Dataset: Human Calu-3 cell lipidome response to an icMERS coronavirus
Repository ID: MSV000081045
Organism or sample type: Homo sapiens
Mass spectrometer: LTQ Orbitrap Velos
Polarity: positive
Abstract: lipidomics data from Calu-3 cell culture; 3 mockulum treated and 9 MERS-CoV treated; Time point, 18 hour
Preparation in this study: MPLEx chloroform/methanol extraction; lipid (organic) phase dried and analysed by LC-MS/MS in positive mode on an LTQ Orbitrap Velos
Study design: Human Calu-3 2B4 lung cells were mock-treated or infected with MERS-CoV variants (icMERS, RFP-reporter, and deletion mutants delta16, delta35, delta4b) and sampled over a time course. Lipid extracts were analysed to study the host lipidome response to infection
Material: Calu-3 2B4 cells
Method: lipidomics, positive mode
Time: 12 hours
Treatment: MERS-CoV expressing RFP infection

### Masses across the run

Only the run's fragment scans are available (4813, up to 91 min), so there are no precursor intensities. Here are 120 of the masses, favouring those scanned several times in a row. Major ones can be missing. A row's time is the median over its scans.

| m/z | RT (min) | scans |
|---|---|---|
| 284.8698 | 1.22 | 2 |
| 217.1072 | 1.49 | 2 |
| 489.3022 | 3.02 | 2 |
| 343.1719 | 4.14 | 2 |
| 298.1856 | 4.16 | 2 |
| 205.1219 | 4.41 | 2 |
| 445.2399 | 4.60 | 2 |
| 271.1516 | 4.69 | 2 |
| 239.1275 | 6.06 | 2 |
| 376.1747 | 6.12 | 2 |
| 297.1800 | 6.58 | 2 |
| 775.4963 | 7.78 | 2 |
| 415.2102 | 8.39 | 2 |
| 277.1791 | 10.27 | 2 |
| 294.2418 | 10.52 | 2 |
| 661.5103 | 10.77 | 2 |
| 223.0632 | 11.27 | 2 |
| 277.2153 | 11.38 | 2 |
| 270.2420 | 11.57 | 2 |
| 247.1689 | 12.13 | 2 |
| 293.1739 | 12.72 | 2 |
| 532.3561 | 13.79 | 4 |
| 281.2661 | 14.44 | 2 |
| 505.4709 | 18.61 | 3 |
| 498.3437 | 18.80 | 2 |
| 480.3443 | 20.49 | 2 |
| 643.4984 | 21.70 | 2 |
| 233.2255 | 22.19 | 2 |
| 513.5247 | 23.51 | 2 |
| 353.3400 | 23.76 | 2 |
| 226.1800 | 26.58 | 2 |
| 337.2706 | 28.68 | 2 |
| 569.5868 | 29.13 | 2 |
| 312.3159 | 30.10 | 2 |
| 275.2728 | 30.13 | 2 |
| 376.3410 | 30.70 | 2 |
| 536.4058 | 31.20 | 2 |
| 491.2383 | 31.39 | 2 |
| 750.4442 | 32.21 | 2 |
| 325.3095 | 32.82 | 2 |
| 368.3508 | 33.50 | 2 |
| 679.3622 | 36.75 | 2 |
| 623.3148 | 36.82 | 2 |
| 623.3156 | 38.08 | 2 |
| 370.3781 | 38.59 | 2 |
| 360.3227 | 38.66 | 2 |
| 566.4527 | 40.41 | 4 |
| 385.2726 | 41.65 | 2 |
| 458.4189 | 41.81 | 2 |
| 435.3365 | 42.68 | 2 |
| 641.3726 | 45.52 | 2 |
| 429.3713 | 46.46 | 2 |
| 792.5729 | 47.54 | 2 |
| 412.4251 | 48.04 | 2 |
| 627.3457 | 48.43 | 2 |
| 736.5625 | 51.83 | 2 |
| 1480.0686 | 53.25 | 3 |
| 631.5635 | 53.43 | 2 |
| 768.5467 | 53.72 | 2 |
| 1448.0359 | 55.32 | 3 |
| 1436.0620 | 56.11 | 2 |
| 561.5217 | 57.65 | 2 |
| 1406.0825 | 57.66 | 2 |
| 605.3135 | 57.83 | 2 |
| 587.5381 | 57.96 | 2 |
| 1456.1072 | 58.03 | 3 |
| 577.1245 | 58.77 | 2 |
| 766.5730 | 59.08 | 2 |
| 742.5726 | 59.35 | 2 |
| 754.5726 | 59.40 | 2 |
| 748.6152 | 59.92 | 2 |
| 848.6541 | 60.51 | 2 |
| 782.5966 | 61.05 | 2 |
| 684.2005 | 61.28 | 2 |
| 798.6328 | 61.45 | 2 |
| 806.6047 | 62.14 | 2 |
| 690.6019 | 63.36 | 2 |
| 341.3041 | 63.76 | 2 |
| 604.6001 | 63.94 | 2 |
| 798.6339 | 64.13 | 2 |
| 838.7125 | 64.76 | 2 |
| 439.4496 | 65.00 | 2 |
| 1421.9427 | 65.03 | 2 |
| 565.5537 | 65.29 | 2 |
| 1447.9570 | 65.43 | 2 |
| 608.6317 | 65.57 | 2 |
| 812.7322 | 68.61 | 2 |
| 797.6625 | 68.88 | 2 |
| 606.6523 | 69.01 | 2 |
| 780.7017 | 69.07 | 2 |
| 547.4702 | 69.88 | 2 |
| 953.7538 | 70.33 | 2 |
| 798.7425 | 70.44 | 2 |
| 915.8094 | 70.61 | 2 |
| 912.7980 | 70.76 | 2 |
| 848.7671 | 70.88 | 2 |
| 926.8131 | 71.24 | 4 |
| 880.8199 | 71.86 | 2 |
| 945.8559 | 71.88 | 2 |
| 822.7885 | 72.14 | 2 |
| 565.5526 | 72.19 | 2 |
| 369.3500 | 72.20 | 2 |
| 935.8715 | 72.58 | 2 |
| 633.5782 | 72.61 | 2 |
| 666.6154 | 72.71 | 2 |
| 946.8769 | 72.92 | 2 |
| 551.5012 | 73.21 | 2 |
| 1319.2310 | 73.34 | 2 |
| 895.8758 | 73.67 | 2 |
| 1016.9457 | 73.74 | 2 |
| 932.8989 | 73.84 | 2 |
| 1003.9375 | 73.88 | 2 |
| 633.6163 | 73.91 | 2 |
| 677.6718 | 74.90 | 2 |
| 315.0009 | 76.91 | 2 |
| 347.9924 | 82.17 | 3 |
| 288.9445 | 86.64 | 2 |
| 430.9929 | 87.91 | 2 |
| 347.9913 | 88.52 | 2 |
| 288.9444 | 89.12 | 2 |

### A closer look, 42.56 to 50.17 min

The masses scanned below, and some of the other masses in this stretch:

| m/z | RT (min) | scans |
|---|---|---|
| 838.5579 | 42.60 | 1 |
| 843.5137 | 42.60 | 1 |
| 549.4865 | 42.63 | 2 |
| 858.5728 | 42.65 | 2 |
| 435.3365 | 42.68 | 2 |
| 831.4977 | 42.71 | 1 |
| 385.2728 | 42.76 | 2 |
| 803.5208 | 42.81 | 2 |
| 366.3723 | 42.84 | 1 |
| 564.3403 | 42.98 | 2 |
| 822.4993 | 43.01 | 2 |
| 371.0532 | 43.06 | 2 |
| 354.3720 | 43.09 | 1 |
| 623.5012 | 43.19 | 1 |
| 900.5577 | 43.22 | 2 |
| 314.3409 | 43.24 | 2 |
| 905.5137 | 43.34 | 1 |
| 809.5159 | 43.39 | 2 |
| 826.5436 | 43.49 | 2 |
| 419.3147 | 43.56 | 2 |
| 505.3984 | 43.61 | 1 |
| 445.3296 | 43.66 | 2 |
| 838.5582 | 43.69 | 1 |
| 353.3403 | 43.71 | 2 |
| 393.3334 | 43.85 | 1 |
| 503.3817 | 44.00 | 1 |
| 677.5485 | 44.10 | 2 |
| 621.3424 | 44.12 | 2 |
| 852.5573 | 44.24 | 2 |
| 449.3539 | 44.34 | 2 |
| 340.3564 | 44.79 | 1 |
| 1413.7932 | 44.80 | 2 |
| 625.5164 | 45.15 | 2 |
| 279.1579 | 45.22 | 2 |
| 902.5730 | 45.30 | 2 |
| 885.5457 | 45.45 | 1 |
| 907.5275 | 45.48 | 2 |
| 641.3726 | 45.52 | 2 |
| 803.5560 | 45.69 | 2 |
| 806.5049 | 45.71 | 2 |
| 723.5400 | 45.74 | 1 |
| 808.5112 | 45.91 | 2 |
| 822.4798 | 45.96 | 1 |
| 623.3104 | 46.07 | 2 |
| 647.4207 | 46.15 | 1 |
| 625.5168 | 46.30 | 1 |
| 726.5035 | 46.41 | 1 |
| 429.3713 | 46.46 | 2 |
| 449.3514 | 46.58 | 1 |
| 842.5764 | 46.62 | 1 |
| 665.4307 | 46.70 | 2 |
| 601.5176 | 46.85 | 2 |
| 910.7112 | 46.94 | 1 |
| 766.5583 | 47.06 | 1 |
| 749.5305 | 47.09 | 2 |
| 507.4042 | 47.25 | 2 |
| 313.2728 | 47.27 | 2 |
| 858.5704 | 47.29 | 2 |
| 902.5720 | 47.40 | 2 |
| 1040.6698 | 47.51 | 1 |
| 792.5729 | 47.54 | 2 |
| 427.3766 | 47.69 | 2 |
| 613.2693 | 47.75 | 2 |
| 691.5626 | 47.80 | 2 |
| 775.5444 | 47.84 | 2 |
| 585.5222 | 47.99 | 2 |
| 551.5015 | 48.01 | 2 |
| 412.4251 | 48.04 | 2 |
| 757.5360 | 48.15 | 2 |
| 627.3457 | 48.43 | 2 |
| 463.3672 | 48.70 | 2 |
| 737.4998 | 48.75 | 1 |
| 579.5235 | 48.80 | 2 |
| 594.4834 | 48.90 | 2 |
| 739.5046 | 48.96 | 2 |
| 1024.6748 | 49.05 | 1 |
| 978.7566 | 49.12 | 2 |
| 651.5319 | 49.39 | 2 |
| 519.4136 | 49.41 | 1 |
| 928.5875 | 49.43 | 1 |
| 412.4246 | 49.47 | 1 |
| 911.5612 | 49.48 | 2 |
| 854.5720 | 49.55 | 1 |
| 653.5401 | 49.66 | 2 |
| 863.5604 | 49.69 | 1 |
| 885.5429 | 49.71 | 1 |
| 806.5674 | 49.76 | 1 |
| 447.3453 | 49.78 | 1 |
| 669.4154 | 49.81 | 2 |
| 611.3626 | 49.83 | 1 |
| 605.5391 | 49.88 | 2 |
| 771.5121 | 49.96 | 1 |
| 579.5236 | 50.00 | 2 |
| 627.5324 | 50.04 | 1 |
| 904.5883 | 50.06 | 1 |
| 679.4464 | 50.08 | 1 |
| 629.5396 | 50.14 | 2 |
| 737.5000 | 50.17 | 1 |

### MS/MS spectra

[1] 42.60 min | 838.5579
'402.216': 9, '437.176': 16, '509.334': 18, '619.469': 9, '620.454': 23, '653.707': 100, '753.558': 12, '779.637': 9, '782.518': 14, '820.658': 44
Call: Best ion formula, uncertain: C46H81NO10P+. This scan alone may not settle the call. Much of the strong signal is not assigned to this ion.

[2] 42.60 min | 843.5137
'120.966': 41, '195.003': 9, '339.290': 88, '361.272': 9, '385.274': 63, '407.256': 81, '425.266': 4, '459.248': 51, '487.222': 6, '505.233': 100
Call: Best ion formula, uncertain: C46H77NaO10P+.
Annotated peaks:
  m/z 195.003 C3H9NaO6P+
  m/z 339.290 C21H39O3+
  m/z 361.272 C21H38NaO3+
  m/z 385.274 C25H37O3+
  m/z 459.248 C21H41NaO7P+
  m/z 487.222 C25H37NaO6P+

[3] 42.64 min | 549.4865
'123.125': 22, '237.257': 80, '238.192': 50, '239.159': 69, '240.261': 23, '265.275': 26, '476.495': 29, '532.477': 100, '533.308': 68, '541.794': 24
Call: Ion formula C35H65O4+; adduct and structure open. This scan alone may not settle the call. Much of the strong signal is not assigned to this ion.

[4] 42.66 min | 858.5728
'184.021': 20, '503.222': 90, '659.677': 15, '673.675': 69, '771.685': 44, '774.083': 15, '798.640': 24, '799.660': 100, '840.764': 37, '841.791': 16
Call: Best ion formula, uncertain: C48H81N3O8P+. Another ion of the same compound would help confirm this. Much of the strong signal is not assigned to this ion.

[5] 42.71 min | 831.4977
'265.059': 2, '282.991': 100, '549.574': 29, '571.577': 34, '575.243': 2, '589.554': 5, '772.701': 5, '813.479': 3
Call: Best ion formula, uncertain: C41H77NaO13P+. This scan alone may not settle the call.

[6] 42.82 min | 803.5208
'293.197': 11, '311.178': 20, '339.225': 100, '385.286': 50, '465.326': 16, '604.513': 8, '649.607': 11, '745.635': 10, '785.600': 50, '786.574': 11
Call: Best ion formula, uncertain: C46H76O9P+. This scan alone may not settle the call.
Annotated peaks:
  m/z 293.197 C14H29O6+
  m/z 311.178 C17H28O3P+
  m/z 385.286 C22H42O3P+

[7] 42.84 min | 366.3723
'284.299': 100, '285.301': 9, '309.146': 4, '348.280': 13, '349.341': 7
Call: Ion formula C24H48NO+; adduct and structure open. This scan alone may not settle the call. Much of the strong signal is not assigned to this ion.

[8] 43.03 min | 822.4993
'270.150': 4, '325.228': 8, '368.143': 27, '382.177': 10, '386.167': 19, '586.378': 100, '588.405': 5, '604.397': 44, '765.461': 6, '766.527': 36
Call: C48H69N3NaO7+; most likely C48H69N3O7 as [M+Na]+. No structure assigned. This scan alone may not settle the call.
Annotated peaks:
  m/z 325.228 C21H29N2O+
  m/z 586.378 C38H49N3NaO+
Structure candidates for C48H69N3O7 [M+Na]+, most likely first:
  CC(C)(C)c1cc(Cn2c(=O)n(Cc3cc(C(C)(C)C)c(O)c(C(C)(C)C)c3)c(=O)n(Cc3cc(C(C)(C)C)c(O)c(C(C)(C)CO)c3)c2=O)cc(C(C)(C)C)c1O (in silico) 0.05
  CC(C)(C)c1cc(Cn2c(=O)n(Cc3cc(C(C)(C)C)c(O)c(C(C)(C)C)c3)c(=O)n(C(O)c3cc(C(C)(C)C)c(O)c(C(C)(C)C)c3)c2=O)cc(C(C)(C)C)c1O (in silico) 0.03
  CC(C)(C)c1cc(Cn2c(=O)n(Cc3cc(C(C)(C)C)c(O)c(C(C)(C)C)c3)c(=O)n(Cc3cc(C(C)(C)C)c(O)c(C(C)(C)C)c3O)c2=O)cc(C(C)(C)C)c1O (in silico) 0.03
  none of these 0.89

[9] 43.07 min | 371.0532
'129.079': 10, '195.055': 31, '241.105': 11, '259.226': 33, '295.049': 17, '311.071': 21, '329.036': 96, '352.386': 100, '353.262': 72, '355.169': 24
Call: Reads as metal adduct ion. This scan alone may not settle the call.

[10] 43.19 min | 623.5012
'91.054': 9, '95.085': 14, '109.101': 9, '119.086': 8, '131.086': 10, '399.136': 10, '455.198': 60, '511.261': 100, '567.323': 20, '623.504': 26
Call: Low-mass fragments fit 131.086 C10H11+, 119.086 C9H11+, 109.101 C8H13+, 95.085 C7H11+, 91.054 C7H7+.

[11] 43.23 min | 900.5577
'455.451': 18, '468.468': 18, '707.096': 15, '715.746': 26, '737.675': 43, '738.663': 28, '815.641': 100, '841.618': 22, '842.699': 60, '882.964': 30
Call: Best ion formula, uncertain: C47H83NO13P+. Another ion of the same compound would help confirm this.

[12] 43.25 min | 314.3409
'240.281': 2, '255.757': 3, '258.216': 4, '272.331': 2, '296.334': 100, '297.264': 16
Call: Best ion formula, uncertain: C20H44NO+.

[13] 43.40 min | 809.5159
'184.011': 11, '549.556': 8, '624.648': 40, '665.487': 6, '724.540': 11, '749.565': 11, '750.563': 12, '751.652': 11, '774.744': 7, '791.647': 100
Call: Best ion formula, uncertain: C41H78O13P+. Another ion of the same compound would help confirm this. Much of the strong signal is not assigned to this ion.

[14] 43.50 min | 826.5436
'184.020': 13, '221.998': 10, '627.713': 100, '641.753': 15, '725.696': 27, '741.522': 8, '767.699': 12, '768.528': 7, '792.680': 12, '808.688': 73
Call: Best ion formula, uncertain: C41H81NO13P+. Another ion of the same compound would help confirm this. Much of the strong signal is not assigned to this ion.

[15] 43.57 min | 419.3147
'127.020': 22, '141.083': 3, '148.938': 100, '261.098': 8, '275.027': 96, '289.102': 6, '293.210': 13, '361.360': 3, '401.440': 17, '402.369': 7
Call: Ion formula C26H43O4+; adduct and structure open. This scan alone may not settle the call. Much of the strong signal is not assigned to this ion.

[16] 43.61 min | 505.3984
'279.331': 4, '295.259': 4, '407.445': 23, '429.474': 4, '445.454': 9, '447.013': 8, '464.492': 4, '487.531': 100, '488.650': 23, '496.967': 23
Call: Best ion formula, uncertain: C30H53N2O4+. This scan alone may not settle the call.

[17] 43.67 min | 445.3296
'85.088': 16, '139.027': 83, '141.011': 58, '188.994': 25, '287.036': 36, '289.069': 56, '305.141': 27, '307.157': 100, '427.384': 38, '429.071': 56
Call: Best ion formula, uncertain: C28H45O4+. This scan alone may not settle the call. Much of the strong signal is not assigned to this ion.

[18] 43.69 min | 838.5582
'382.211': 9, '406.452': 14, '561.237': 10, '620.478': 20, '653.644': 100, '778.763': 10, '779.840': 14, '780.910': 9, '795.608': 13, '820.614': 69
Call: Best ion formula, uncertain: C46H81NO10P+. This scan alone may not settle the call. Much of the strong signal is not assigned to this ion.

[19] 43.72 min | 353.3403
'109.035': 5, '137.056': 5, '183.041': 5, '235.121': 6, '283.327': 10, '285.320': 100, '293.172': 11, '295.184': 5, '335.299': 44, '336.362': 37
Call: Ion formula C23H45O2+; adduct and structure open. This scan alone may not settle the call. Much of the strong signal is not assigned to this ion.

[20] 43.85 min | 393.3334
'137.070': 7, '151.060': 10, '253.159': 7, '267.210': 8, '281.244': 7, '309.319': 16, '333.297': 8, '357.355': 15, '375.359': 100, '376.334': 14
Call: Best ion formula, uncertain: C25H45O3+. This scan alone may not settle the call. Much of the strong signal is not assigned to this ion.

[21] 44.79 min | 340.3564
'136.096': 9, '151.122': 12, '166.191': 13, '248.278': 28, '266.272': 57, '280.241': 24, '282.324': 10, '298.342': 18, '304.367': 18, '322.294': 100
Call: Best ion formula, uncertain: C22H46NO+. This scan alone may not settle the call. Much of the strong signal is not assigned to this ion.

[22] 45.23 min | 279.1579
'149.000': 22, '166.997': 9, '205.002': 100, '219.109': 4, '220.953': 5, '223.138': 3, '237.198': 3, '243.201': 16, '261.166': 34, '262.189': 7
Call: Ion formula C16H23O4+; adduct and structure open. This scan alone may not settle the call. Much of the strong signal is not assigned to this ion.

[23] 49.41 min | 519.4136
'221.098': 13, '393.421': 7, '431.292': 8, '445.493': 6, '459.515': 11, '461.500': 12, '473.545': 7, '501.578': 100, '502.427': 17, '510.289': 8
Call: Best ion formula, uncertain: C31H55N2O4+. This scan alone may not settle the call. Much of the strong signal is not assigned to this ion.

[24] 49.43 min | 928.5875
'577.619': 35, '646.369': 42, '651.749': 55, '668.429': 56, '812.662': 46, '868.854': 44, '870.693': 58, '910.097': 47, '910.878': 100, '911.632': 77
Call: Best ion formula, uncertain: C49H87NO13P+. Much of the strong signal is not assigned to this ion.

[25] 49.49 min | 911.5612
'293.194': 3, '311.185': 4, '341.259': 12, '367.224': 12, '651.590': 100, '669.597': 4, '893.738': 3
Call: C49H84O13P+; most likely C49H83O13P as [M+H]+. No structure assigned. Likely class: Glycerophospholipids. This scan alone may not settle the call.
Annotated peaks:
  m/z 311.185 C17H27O5+
  m/z 367.224 C17H36O6P+

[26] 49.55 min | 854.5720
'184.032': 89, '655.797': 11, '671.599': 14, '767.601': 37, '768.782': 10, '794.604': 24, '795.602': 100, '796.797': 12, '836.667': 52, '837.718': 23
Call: Best ion formula, uncertain: C43H85NO13P+. This scan alone may not settle the call.

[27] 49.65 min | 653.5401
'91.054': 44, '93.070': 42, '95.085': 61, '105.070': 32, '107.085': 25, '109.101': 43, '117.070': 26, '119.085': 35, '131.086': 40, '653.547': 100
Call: Low-mass fragments fit 131.086 C10H11+, 119.085 C9H11+, 117.070 C9H9+, 109.101 C8H13+, 107.085 C8H11+, 105.070 C8H9+, 95.085 C7H11+, 93.070 C7H9+, 91.054 C7H7+. Often a marker: 91.054 (benzyl or tropylium); isomers are possible.

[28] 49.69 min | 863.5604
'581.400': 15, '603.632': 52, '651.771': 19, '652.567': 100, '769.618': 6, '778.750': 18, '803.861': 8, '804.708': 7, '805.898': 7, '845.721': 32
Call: Ion formula C45H84O13P+; adduct and structure open. Another ion of the same compound would help confirm this.

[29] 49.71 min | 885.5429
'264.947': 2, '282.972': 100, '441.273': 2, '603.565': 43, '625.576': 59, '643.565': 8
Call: C45H83NaO13P+; most likely C45H83O13P as [M+Na]+. No structure assigned. This scan alone may not settle the call.
Annotated peaks:
  m/z 625.576 C39H77O5+

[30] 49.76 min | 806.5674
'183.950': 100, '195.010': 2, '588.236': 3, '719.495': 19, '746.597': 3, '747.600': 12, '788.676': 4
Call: Best ion formula, uncertain: C46H81NO8P+. This scan alone may not settle the call. Much of the strong signal is not assigned to this ion.

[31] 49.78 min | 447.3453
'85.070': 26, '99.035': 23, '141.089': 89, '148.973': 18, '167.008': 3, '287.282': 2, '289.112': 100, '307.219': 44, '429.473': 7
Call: Best ion formula, uncertain: C28H47O4+. Much of the strong signal is not assigned to this ion.

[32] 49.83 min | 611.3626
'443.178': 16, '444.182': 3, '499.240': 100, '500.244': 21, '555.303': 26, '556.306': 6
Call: Best ion formula, uncertain: C40H52O3P+. Likely class: Benzene and substituted derivatives.
Annotated peaks:
  m/z 443.178 C28H28O3P+ (C12H24 lost)
  m/z 499.240 C32H36O3P+ (C8H16 lost)
  m/z 555.303 C36H44O3P+ (C4H8 lost)
Structure candidates for C40H51O3P [M+H]+, most likely first:
  CC(C)(C)c1ccc(OP(Oc2ccc(-c3ccccc3)cc2)Oc2ccc(C(C)(C)C)cc2C(C)(C)C)c(C(C)(C)C)c1 (in silico) 0.10
  none of these 0.90

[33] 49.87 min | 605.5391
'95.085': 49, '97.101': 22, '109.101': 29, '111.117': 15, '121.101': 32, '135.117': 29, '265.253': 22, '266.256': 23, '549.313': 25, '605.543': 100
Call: Candidate ion formulas, none certain: C41H69N2O+, score 0.12. Low-mass fragments fit 135.117 C10H15+, 121.101 C9H13+, 111.117 C8H15+, 109.101 C8H13+, 97.101 C7H13+, 95.085 C7H11+.

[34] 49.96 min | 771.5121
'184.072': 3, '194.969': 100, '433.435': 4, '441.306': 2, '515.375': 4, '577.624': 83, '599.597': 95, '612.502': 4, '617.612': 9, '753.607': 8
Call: Best ion formula, uncertain: C40H77NaO10P+. Another ion of the same compound would help confirm this. Much of the strong signal is not assigned to this ion.

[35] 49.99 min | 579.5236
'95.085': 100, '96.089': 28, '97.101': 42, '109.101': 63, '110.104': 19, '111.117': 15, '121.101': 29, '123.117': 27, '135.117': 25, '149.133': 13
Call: Candidate ion formulas, none certain: C39H67N2O+, score 0.12. Low-mass fragments fit 149.133 C11H17+, 135.117 C10H15+, 123.117 C9H15+, 121.101 C9H13+, 111.117 C8H15+, 109.101 C8H13+, 97.101 C7H13+, 95.085 C7H11+.

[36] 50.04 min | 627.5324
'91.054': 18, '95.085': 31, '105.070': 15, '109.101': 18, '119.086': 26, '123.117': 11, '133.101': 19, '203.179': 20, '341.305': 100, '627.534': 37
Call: Best ion formula, uncertain: C41H71O4+.
Annotated peaks:
  m/z 91.054 C7H7+
  m/z 95.085 C7H11+
  m/z 105.070 C8H9+
  m/z 109.101 C8H13+
  m/z 119.086 C9H11+
  m/z 123.117 C9H15+
  m/z 133.101 C10H13+
  m/z 203.179 C15H23+
  m/z 341.305 C21H41O3+
  m/z 627.534 C41H71O4+ precursor

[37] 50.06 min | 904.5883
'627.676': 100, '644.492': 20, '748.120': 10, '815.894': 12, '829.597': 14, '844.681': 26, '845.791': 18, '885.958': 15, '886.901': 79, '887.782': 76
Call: Best ion formula, uncertain: C47H87NO13P+. Much of the strong signal is not assigned to this ion.

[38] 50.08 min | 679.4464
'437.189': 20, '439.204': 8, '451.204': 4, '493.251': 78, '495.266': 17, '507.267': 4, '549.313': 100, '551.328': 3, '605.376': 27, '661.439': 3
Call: Candidate ion formulas, none certain: C42H64O5P+, score 0.43; C32H63N4O11+, score 0.08.

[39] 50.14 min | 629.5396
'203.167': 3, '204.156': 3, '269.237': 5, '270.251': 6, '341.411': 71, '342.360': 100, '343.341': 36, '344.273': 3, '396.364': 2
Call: Best ion formula, uncertain: C41H71O4+. What was isolated is the M+2 isotope of that ion.

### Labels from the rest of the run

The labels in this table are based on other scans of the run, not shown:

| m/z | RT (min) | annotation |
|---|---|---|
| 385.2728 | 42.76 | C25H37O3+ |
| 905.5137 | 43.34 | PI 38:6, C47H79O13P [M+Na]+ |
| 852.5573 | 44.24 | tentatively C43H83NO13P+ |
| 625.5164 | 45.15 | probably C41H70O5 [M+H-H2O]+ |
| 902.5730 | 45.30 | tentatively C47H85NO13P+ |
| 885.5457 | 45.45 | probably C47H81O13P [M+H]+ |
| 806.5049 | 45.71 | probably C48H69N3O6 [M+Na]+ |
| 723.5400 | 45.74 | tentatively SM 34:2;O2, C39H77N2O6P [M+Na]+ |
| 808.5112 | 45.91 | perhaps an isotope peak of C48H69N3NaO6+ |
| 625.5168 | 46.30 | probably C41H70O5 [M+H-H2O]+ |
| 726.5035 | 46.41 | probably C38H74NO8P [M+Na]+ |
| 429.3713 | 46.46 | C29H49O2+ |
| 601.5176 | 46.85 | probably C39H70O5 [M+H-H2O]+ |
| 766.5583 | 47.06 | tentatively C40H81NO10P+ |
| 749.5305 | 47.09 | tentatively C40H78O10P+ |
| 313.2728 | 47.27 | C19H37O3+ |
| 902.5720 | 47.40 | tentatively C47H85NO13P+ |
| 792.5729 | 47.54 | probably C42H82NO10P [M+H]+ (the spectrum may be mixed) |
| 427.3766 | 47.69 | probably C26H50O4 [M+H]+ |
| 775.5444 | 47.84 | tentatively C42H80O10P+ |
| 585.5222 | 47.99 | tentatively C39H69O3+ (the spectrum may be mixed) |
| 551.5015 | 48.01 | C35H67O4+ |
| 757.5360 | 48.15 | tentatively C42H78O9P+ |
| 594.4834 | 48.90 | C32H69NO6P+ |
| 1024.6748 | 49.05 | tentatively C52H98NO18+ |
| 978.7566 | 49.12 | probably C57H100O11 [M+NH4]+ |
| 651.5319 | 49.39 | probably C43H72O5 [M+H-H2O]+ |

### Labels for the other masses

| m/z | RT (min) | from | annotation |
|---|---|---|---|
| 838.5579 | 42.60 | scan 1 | tentatively C46H81NO10P+ (the spectrum may be mixed) |
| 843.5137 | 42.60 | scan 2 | tentatively C46H77NaO10P+ |
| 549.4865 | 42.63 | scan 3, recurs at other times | probably C35H65O4+ (the spectrum may be mixed) (perhaps background, or a peak's tail) |
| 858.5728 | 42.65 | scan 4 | tentatively C48H81N3O8P+ (the spectrum may be mixed) |
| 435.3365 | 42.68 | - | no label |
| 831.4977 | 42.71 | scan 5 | tentatively C41H77NaO13P+ |
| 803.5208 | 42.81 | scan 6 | tentatively C46H76O9P+ |
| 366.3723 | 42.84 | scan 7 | probably C24H48NO+ (the spectrum may be mixed) |
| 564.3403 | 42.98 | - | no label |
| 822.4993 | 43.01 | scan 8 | probably C48H69N3O7 [M+Na]+ |
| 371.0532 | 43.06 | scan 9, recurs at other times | probably a metal adduct ion (perhaps background, or a peak's tail) |
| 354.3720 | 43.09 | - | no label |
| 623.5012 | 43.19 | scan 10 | no label |
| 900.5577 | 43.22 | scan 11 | tentatively C47H83NO13P+ |
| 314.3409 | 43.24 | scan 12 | tentatively C20H44NO+ |
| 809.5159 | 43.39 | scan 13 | tentatively C41H78O13P+ (the spectrum may be mixed) |
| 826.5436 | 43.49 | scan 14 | tentatively C41H81NO13P+ (the spectrum may be mixed) |
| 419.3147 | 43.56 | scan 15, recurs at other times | probably C26H43O4+ (the spectrum may be mixed) (perhaps background, or a peak's tail) |
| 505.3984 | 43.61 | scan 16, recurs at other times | tentatively C30H53N2O4+ (perhaps background, or a peak's tail) |
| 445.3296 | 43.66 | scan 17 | tentatively C28H45O4+ (the spectrum may be mixed) |
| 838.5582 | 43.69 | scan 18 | tentatively C46H81NO10P+ (the spectrum may be mixed) |
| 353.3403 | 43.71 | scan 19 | probably C23H45O2+ (the spectrum may be mixed) |
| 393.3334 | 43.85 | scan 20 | tentatively C25H45O3+ (the spectrum may be mixed) |
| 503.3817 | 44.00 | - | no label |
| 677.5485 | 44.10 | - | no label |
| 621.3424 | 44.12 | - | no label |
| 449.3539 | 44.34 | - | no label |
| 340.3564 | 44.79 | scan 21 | tentatively C22H46NO+ (the spectrum may be mixed) |
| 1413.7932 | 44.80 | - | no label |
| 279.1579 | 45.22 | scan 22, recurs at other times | probably C16H23O4+ (the spectrum may be mixed) (perhaps background, or a peak's tail) |
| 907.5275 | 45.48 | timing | probably [M+Na]+ of the molecule that gives 885.5457 (C47H81O13P) |
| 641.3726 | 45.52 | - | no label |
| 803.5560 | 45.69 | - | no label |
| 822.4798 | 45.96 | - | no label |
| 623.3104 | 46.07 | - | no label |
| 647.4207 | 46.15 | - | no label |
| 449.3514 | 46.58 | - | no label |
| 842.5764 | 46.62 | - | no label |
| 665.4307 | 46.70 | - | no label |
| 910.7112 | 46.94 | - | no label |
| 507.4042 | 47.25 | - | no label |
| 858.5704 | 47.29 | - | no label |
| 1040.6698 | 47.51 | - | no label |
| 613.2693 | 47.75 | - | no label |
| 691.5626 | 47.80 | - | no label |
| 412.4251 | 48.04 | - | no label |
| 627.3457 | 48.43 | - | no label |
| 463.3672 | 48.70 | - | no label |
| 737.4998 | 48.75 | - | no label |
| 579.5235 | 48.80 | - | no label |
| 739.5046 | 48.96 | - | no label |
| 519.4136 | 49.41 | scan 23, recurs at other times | tentatively C31H55N2O4+ (the spectrum may be mixed) (perhaps background, or a peak's tail) |
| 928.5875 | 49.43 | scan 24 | tentatively C49H87NO13P+ (the spectrum may be mixed) |
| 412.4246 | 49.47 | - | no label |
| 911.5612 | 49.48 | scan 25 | probably C49H83O13P [M+H]+ |
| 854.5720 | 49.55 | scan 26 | tentatively C43H85NO13P+ |
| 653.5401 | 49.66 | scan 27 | no label |
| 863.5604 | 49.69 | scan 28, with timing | probably [M+H]+ of the molecule that gives 885.5429 (C45H83O13P) |
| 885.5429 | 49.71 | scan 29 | probably C45H83O13P [M+Na]+ |
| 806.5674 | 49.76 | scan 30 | tentatively C46H81NO8P+ (the spectrum may be mixed) |
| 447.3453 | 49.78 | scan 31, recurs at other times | tentatively C28H47O4+ (the spectrum may be mixed) (perhaps background, or a peak's tail) |
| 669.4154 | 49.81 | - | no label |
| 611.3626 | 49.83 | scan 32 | tentatively C40H52O3P+ |
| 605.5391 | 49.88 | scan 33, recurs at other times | no label (perhaps background, or a peak's tail) |
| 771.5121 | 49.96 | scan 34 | tentatively C40H77NaO10P+ (the spectrum may be mixed) |
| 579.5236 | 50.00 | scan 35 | no label |
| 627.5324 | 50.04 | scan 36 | tentatively C41H71O4+ |
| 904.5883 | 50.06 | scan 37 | tentatively C47H87NO13P+ (the spectrum may be mixed) |
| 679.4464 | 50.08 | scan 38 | no label |
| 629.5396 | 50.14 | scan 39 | perhaps an isotope peak of C41H71O4+ |
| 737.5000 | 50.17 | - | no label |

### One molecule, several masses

- At 45.45 min, 2 masses probably come from one molecule, C47H81O13P: 885.5457 [M+H]+ and 907.5275 [M+Na]+.
- At 49.71 min, 2 masses probably come from one molecule, C45H83O13P: 885.5429 [M+Na]+ and 863.5604 [M+H]+.